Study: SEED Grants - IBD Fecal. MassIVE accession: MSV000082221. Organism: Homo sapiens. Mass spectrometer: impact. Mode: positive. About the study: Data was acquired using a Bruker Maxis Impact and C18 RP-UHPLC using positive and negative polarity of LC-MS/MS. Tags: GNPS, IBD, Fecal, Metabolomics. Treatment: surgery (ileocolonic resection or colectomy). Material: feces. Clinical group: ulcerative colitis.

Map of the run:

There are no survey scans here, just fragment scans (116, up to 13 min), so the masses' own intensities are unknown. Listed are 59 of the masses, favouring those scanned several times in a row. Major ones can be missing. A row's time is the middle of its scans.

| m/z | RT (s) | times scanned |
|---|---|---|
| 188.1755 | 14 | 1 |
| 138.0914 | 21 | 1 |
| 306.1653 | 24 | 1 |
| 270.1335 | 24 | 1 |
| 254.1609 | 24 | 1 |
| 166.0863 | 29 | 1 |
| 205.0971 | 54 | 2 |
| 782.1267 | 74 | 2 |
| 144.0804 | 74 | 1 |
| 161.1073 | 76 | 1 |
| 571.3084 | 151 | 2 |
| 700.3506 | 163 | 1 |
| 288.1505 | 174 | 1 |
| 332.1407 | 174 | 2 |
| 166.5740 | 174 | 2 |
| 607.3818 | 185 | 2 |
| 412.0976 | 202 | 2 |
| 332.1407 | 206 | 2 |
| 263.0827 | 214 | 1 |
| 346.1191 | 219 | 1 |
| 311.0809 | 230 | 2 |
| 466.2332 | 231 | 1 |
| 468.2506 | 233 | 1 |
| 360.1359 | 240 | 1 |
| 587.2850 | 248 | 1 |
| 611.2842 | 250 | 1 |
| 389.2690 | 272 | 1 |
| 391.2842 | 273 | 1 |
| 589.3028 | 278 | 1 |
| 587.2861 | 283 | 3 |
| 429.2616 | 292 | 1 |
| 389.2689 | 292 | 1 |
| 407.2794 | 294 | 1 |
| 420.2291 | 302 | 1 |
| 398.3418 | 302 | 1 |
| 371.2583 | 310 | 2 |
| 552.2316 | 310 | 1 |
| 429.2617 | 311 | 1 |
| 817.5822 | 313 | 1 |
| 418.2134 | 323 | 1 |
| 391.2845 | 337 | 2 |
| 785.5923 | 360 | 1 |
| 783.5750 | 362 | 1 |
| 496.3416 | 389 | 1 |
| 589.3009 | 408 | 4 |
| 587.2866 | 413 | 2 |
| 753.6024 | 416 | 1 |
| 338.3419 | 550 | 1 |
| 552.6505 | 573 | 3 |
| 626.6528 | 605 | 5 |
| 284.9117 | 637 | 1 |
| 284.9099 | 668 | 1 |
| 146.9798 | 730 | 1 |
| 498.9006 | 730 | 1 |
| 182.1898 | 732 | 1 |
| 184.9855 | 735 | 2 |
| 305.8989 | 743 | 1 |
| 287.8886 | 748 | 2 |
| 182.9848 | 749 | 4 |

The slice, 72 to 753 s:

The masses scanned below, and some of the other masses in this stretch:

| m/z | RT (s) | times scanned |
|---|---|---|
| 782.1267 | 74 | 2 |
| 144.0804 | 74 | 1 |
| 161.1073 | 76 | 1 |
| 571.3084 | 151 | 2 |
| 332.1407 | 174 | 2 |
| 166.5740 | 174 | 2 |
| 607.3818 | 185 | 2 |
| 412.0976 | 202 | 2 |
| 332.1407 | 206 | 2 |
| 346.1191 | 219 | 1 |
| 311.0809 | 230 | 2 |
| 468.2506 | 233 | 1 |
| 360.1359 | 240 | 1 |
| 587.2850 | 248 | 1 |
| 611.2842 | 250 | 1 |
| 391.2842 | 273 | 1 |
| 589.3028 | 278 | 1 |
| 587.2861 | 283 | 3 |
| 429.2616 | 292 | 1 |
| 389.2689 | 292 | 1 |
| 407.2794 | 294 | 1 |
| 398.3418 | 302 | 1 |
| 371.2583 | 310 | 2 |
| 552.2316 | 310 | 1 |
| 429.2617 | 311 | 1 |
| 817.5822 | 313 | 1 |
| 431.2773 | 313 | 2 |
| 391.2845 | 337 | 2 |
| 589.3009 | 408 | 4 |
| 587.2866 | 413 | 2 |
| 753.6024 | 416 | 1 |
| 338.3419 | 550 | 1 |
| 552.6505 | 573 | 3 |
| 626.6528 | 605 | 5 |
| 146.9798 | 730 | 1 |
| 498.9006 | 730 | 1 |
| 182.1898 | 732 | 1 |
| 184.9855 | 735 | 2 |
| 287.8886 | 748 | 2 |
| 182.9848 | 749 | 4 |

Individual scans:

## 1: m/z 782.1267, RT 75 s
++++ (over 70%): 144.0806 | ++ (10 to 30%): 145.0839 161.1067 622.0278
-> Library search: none. No confident formula. Fragments with one fitting formula: 161.1067 C10H13N2+, 144.0806 C10H10N+.

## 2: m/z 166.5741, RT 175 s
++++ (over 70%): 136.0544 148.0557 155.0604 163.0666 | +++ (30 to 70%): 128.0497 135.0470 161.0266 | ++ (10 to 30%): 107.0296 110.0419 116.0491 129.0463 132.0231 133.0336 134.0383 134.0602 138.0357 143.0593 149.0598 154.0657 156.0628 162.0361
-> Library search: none. No confident formula.

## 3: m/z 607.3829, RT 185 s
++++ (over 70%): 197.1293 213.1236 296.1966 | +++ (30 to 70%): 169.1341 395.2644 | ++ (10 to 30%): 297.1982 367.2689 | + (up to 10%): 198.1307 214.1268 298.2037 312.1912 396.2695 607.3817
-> Tentatively CC(C)C(NC(=O)C1CCCN1)C(=O)NC(C(=O)NC(C(=O)N1CCCC1C(=O)N1CCCC1C(=O)O)C(C)C)C(C)C or a related isomer (C30H50N6O7, [M+H]+). Likely class: Polypeptides.
Peak assignments:
- 169.1341: C9H17N2O+
- 197.1293: C10H17N2O2+
- 213.1236: C10H17N2O3+
- 296.1966: C15H26N3O3+
- 312.1912: C15H26N3O4+
- 395.2644: C20H35N4O4+
- 607.3817: precursor

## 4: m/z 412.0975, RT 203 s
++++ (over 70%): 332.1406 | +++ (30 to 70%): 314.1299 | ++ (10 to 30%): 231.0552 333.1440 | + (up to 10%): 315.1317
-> Likely sulfociprofloxacin, O=C(O)c1cn(C2CC2)c2cc(N3CCN(S(=O)(=O)O)CC3)c(F)cc2c1=O (C17H18FN3O6S, [M+H]+). Likely class: Quinolines and derivatives.
Peak assignments:
- 314.1299: C17H17FN3O2+
- 332.1406: C17H19FN3O3+ from *N1CCN(c2cc3c(cc2F)c(=O)c(C(=O)O)cn3C2CC2)CC1
Structure candidates for C17H18FN3O6S [M+H]+, most likely first:
- sulfociprofloxacin, O=C(O)c1cn(C2CC2)c2cc(N3CCN(S(=O)(=O)O)CC3)c(F)cc2c1=O (0.77)
- other (0.23)

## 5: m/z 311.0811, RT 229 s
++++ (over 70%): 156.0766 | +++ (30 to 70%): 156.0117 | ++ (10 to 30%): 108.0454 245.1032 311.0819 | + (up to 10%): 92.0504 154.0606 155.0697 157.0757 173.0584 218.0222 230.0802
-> Likely Sulfadimethoxine, COc1cc(NS(=O)(=O)c2ccc(N)cc2)nc(OC)n1 (C12H14N4O4S, [M+H]+). Likely class: Benzene and substituted derivatives.
Peak assignments:
- 92.0504: C6H6N+ from *c1ccc(N)cc1
- 154.0606: C6H8N3O2+ from *Nc1cc(OC)nc(OC)n1
- 155.0697: C8H11O3+
- 156.0117: C6H6NO2S+ from *S(=O)(=O)c1ccc(N)cc1
- 156.0766: C6H10N3O2+ from *Nc1cc(OC)nc(OC)n1
- 157.0757: C10H9N2+
- 218.0222: C6H8N3O4S+ from *S(=O)(=O)Nc1cc(OC)nc(OC)n1
- 245.1032: C12H13N4O2+
- 311.0819: precursor
Structure candidates for C12H14N4O4S [M+H]+, most likely first:
- Sulfadimethoxine, COc1cc(NS(=O)(=O)c2ccc(N)cc2)nc(OC)n1 (0.79)
- sulphamoprine, COc1cc(OC)nc(NS(=O)(=O)c2ccc(N)cc2)n1 (0.09)
- Sulfadoxine, COc1ncnc(NS(=O)(=O)c2ccc(N)cc2)c1OC (0.05)
- other (0.07)

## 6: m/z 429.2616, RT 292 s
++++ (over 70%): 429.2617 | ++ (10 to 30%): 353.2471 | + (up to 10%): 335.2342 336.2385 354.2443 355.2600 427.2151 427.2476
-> Tentatively 3-alpha-7-beta-12-keto, CC(CCC(=O)O)C1CCC2C3C(O)CC4CC(O)CCC4(C)C3CC(=O)C12C or a related isomer (C24H38O5, [M+Na]+). Likely class: Steroids and steroid derivatives.
Peak assignments:
- 335.2342: C22H32NaO+
- 353.2471: C24H33O2+
- 355.2600: C22H36NaO2+
- 429.2617: precursor
Structure candidates for C24H38O5 [M+Na]+, most likely first:
- 3-alpha-7-beta-12-keto, CC(CCC(=O)O)C1CCC2C3C(O)CC4CC(O)CCC4(C)C3CC(=O)C12C (0.36)
- 6alpha,7alpha-Dihydroxy-3-oxo-5beta-cholan-24-oic Acid, CC(CCC(=O)O)C1CCC2C3C(O)C(O)C4CC(=O)CCC4(C)C3CCC12C (0.12)
- CC(CCC(=O)O)C1CCC2C3C(O)CC4CC(O)CCC4(C)C3C(=O)CC12C (0.06)
- CC(CCC(=O)O)C1CCC2C3CC(O)C4CC(O)CCC4(C)C3CC(=O)C12C (0.05)
- CC(CCC(=O)O)C1CC(=O)C2C3CCC4CC(O)CCC4(C)C3CC(O)C12C (0.04)
- other (0.37)

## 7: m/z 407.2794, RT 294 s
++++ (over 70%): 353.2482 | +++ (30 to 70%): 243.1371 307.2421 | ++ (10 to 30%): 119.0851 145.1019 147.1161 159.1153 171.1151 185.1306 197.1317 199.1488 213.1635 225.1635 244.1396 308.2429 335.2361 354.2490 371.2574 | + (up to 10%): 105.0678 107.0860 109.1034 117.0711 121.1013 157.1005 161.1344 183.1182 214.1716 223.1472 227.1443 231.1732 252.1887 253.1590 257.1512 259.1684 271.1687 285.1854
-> Comes out with scan 6, and together they fit one molecule, C24H38O5, as [M+Na]+ there and [M+H]+ here. Tentatively 3-alpha-7-beta-12-keto, CC(CCC(=O)O)C1CCC2C3C(O)CC4CC(O)CCC4(C)C3CC(=O)C12C (C24H38O5, [M+H]+). Likely class: Steroids and steroid derivatives.
Peak assignments:
- 107.0860: C8H11+
- 119.0851: C9H11+
- 121.1013: C9H13+
- 145.1019: C11H13+
- 147.1161: C11H15+
- 157.1005: C12H13+
- 197.1317: C15H17+
- 199.1488: C15H19+
- 213.1635: C16H21+
- 223.1472: C17H19+
- 259.1684: C17H23O2+
- 307.2421: C23H31+
- 335.2361: C24H31O+
- 353.2482: C24H33O2+
- 371.2574: C24H35O3+
Structure candidates for C24H38O5 [M+H]+, most likely first:
- 3-alpha-7-beta-12-keto, CC(CCC(=O)O)C1CCC2C3C(O)CC4CC(O)CCC4(C)C3CC(=O)C12C (0.59)
- CC(CCC(=O)O)C1CC(=O)C2C3CCC4CC(O)CCC4(C)C3CC(O)C12C (0.03)
- other (0.38)

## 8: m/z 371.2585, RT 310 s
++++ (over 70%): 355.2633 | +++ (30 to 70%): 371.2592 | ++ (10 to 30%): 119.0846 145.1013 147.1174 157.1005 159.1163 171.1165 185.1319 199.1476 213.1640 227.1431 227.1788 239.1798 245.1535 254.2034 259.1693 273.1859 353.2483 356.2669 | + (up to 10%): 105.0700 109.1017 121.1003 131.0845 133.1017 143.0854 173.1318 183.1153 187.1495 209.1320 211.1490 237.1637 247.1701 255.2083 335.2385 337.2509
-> The ion is C24H35O3+. Likely class: Steroids and steroid derivatives.
Peak assignments:
- 105.0700: C8H9+
- 109.1017: C8H13+
- 119.0846: C9H11+
- 121.1003: C9H13+
- 131.0845: C10H11+
- 133.1017: C10H13+
- 143.0854: C11H11+
- 145.1013: C11H13+
- 147.1174: C11H15+
- 157.1005: C12H13+
- 159.1163: C12H15+
- 171.1165: C13H15+
- 173.1318: C13H17+
- 185.1319: C14H17+
- 199.1476: C15H19+
- 209.1320: C16H17+
- 211.1490: C16H19+
- 213.1640: C16H21+
- 227.1431: C16H19O+
- 227.1788: C17H23+
- 237.1637: C18H21+
- 239.1798: C18H23+
- 245.1535: C16H21O2+
- 247.1701: C16H23O2+
- 254.2034: C19H26+•
- 259.1693: C17H23O2+
- 273.1859: C18H25O2+
- 353.2483: C24H33O2+
- 371.2592: precursor

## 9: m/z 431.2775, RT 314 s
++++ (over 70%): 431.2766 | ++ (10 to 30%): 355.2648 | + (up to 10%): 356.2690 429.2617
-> The ion is C24H40NaO5+.

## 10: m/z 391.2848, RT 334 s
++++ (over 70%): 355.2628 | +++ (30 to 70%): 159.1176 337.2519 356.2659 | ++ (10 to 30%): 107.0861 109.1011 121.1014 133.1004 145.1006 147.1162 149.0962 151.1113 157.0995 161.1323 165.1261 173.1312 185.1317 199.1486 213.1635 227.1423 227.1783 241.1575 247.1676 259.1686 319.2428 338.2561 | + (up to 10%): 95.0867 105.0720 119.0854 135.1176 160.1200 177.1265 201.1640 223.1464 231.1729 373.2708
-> Likely formula C24H38O4 ([M+H]+, ion C24H39O4+). Likely class: Steroids and steroid derivatives.
Peak assignments:
- 107.0861: C8H11+
- 109.1011: C8H13+
- 119.0854: C9H11+
- 121.1014: C9H13+
- 133.1004: C10H13+
- 135.1176: C10H15+
- 145.1006: C11H13+
- 147.1162: C11H15+
- 149.0962: C10H13O+
- 151.1113: C10H15O+
- 159.1176: C12H15+
- 161.1323: C12H17+
- 177.1265: C12H17O+
- 185.1317: C14H17+
- 199.1486: C15H19+
- 201.1640: C15H21+
- 213.1635: C16H21+
- 227.1783: C17H23+
- 259.1686: C17H23O2+
- 319.2428: C24H31+
- 337.2519: C24H33O+
- 355.2628: C24H35O2+
Structure candidates for C24H38O4 [M+H]+, most likely first:
- 3beta,6beta-Dihydroxychol-4-en-24-oic Acid, CC(CCC(=O)O)C1CCC2C3CC(O)C4=CC(O)CCC4(C)C3CCC12C (0.06)
- 3beta,7beta-Dihydroxychol-5-en-24-oic Acid, CC(CCC(=O)O)C1CCC2C3C(O)C=C4CC(O)CCC4(C)C3CCC12C (0.06)
- other (0.88)

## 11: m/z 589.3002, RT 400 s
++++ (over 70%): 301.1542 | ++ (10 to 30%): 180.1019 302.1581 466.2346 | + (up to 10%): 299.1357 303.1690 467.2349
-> Likely formula C33H40N4O6 ([M+H]+, ion C33H41N4O6+). Likely class: Tetrapyrroles and derivatives.
Peak assignments:
- 180.1019: C10H14NO2+
- 299.1357: C12H19N4O5+
- 301.1542: C17H21N2O3+
- 303.1690: C17H23N2O3+
- 466.2346: C26H32N3O5+

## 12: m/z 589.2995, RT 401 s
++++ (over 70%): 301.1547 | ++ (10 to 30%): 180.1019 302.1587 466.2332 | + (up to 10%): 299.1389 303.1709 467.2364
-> Likely formula C33H40N4O6 ([M+H]+, ion C33H41N4O6+). Likely class: Tetrapyrroles and derivatives.
Peak assignments:
- 180.1019: C10H14NO2+
- 299.1389: C17H19N2O3+
- 301.1547: C17H21N2O3+
- 303.1709: C17H23N2O3+
- 466.2332: C26H32N3O5+

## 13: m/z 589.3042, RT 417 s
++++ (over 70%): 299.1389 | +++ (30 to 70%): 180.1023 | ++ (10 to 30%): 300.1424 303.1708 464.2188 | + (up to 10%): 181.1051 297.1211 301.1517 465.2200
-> Tentatively C=CC1=C(C)C(Cc2[nH]c(Cc3[nH]c(C=C4NC(=O)C(C)=C4CC)c(C)c3CCC(=O)O)c(CCC(=O)O)c2C)NC1=O or a related isomer (C33H40N4O6, [M+H]+). Likely class: Tetrapyrroles and derivatives.
Peak assignments:
- 180.1023: C10H14NO2+
- 299.1389: C17H19N2O3+
- 303.1708: C17H23N2O3+
- 464.2188: C26H30N3O5+

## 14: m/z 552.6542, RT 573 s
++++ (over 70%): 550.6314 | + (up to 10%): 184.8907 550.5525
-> Likely inorganic or metal-containing ion.

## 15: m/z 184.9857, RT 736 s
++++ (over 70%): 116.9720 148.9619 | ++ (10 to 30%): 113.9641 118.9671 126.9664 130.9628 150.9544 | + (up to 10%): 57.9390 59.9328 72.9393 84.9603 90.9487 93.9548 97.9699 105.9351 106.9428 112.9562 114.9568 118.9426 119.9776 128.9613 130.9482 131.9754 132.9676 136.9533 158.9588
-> Likely inorganic or metal-containing ion.

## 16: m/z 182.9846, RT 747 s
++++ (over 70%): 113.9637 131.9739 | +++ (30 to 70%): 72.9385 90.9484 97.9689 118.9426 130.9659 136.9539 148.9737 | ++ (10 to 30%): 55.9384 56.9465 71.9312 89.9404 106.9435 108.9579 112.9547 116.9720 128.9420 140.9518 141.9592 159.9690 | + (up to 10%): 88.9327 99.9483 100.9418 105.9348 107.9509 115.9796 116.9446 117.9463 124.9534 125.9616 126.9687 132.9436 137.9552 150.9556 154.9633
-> Likely inorganic or metal-containing ion.

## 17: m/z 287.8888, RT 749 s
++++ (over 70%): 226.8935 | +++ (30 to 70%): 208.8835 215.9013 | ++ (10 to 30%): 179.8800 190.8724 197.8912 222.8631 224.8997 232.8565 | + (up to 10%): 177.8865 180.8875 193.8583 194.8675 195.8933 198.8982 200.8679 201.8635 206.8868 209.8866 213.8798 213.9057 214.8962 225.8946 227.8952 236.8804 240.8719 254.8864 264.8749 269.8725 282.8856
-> Likely inorganic or metal-containing ion.

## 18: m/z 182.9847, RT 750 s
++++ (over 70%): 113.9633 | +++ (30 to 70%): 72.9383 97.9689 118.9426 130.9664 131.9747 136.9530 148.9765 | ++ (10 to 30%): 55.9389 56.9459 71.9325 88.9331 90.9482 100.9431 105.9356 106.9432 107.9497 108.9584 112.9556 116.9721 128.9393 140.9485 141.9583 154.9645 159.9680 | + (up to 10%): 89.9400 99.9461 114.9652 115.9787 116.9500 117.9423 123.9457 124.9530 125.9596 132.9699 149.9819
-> Likely inorganic or metal-containing ion.

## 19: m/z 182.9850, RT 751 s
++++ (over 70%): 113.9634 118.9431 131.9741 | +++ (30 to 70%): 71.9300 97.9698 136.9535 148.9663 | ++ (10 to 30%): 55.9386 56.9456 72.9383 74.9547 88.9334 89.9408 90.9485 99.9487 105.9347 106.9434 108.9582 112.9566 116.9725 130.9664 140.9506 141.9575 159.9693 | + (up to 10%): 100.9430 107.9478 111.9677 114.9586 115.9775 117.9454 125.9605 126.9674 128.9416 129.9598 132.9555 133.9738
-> Likely inorganic or metal-containing ion.

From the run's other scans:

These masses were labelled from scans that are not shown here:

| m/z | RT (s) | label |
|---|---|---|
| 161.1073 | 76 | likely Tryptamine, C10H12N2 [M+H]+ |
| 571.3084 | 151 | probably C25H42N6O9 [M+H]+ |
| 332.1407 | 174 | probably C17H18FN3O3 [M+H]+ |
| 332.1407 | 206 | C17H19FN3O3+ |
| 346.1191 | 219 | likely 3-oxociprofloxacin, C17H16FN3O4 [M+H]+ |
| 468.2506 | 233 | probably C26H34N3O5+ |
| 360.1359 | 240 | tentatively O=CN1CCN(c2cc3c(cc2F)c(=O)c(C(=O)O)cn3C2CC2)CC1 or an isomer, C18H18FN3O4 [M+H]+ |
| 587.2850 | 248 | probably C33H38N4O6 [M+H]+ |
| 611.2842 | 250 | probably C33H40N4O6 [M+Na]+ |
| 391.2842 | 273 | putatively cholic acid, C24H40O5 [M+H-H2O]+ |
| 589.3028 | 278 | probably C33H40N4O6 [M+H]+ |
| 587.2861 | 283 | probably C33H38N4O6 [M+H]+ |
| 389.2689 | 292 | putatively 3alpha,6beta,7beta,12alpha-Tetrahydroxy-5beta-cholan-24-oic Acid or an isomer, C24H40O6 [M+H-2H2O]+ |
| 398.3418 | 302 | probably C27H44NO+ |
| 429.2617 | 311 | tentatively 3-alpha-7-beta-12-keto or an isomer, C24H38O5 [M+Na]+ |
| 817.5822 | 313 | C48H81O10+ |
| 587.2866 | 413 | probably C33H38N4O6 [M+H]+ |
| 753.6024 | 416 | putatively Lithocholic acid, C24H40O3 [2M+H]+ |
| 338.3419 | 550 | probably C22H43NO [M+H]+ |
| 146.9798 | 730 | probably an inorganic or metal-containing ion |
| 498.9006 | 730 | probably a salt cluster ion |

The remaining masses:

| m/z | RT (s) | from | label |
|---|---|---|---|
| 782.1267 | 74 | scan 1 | no label |
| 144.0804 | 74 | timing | probably [M+H-NH3]+ of the molecule that gives 161.1073 (likely Tryptamine) |
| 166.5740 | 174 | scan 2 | no label |
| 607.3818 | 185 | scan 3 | tentatively CC(C)C(NC(=O)C1CCCN1)C(=O)NC(C(=O)NC(C(=O)N1CCCC1C(=O)N1CCCC1C(=O)O)C(C)C)C(C)C or an isomer, C30H50N6O7 [M+H]+ |
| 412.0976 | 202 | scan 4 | likely sulfociprofloxacin, C17H18FN3O6S [M+H]+ |
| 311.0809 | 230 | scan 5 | likely Sulfadimethoxine, C12H14N4O4S [M+H]+, often an added standard |
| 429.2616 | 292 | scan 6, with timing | probably [M+Na]+ of the molecule that gives 407.2794 (tentatively 3-alpha-7-beta-12-keto) |
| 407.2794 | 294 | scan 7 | tentatively 3-alpha-7-beta-12-keto, C24H38O5 [M+H]+ |
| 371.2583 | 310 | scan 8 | C24H35O3+ |
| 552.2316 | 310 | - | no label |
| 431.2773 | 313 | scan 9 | probably C24H40NaO5+ |
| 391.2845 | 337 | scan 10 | probably C24H38O4 [M+H]+ |
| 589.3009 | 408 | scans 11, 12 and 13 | tentatively C=CC1=C(C)C(Cc2[nH]c(Cc3[nH]c(C=C4NC(=O)C(C)=C4CC)c(C)c3CCC(=O)O)c(CCC(=O)O)c2C)NC1=O or an isomer, C33H40N4O6 [M+H]+ |
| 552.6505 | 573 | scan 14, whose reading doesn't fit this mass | no label |
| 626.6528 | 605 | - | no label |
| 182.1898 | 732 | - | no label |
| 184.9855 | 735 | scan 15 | probably an inorganic or metal-containing ion |
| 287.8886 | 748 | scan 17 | probably an inorganic or metal-containing ion |
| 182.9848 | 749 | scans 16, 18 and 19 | probably an inorganic or metal-containing ion |

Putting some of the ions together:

- At 76 s, 2 masses probably come from one molecule, likely Tryptamine (C10H12N2): 161.1073 [M+H]+ and 144.0804 [M+H-NH3]+.
- At 294 s, 2 masses probably come from one molecule, tentatively 3-alpha-7-beta-12-keto (C24H38O5): 407.2794 [M+H]+ and 429.2616 [M+Na]+.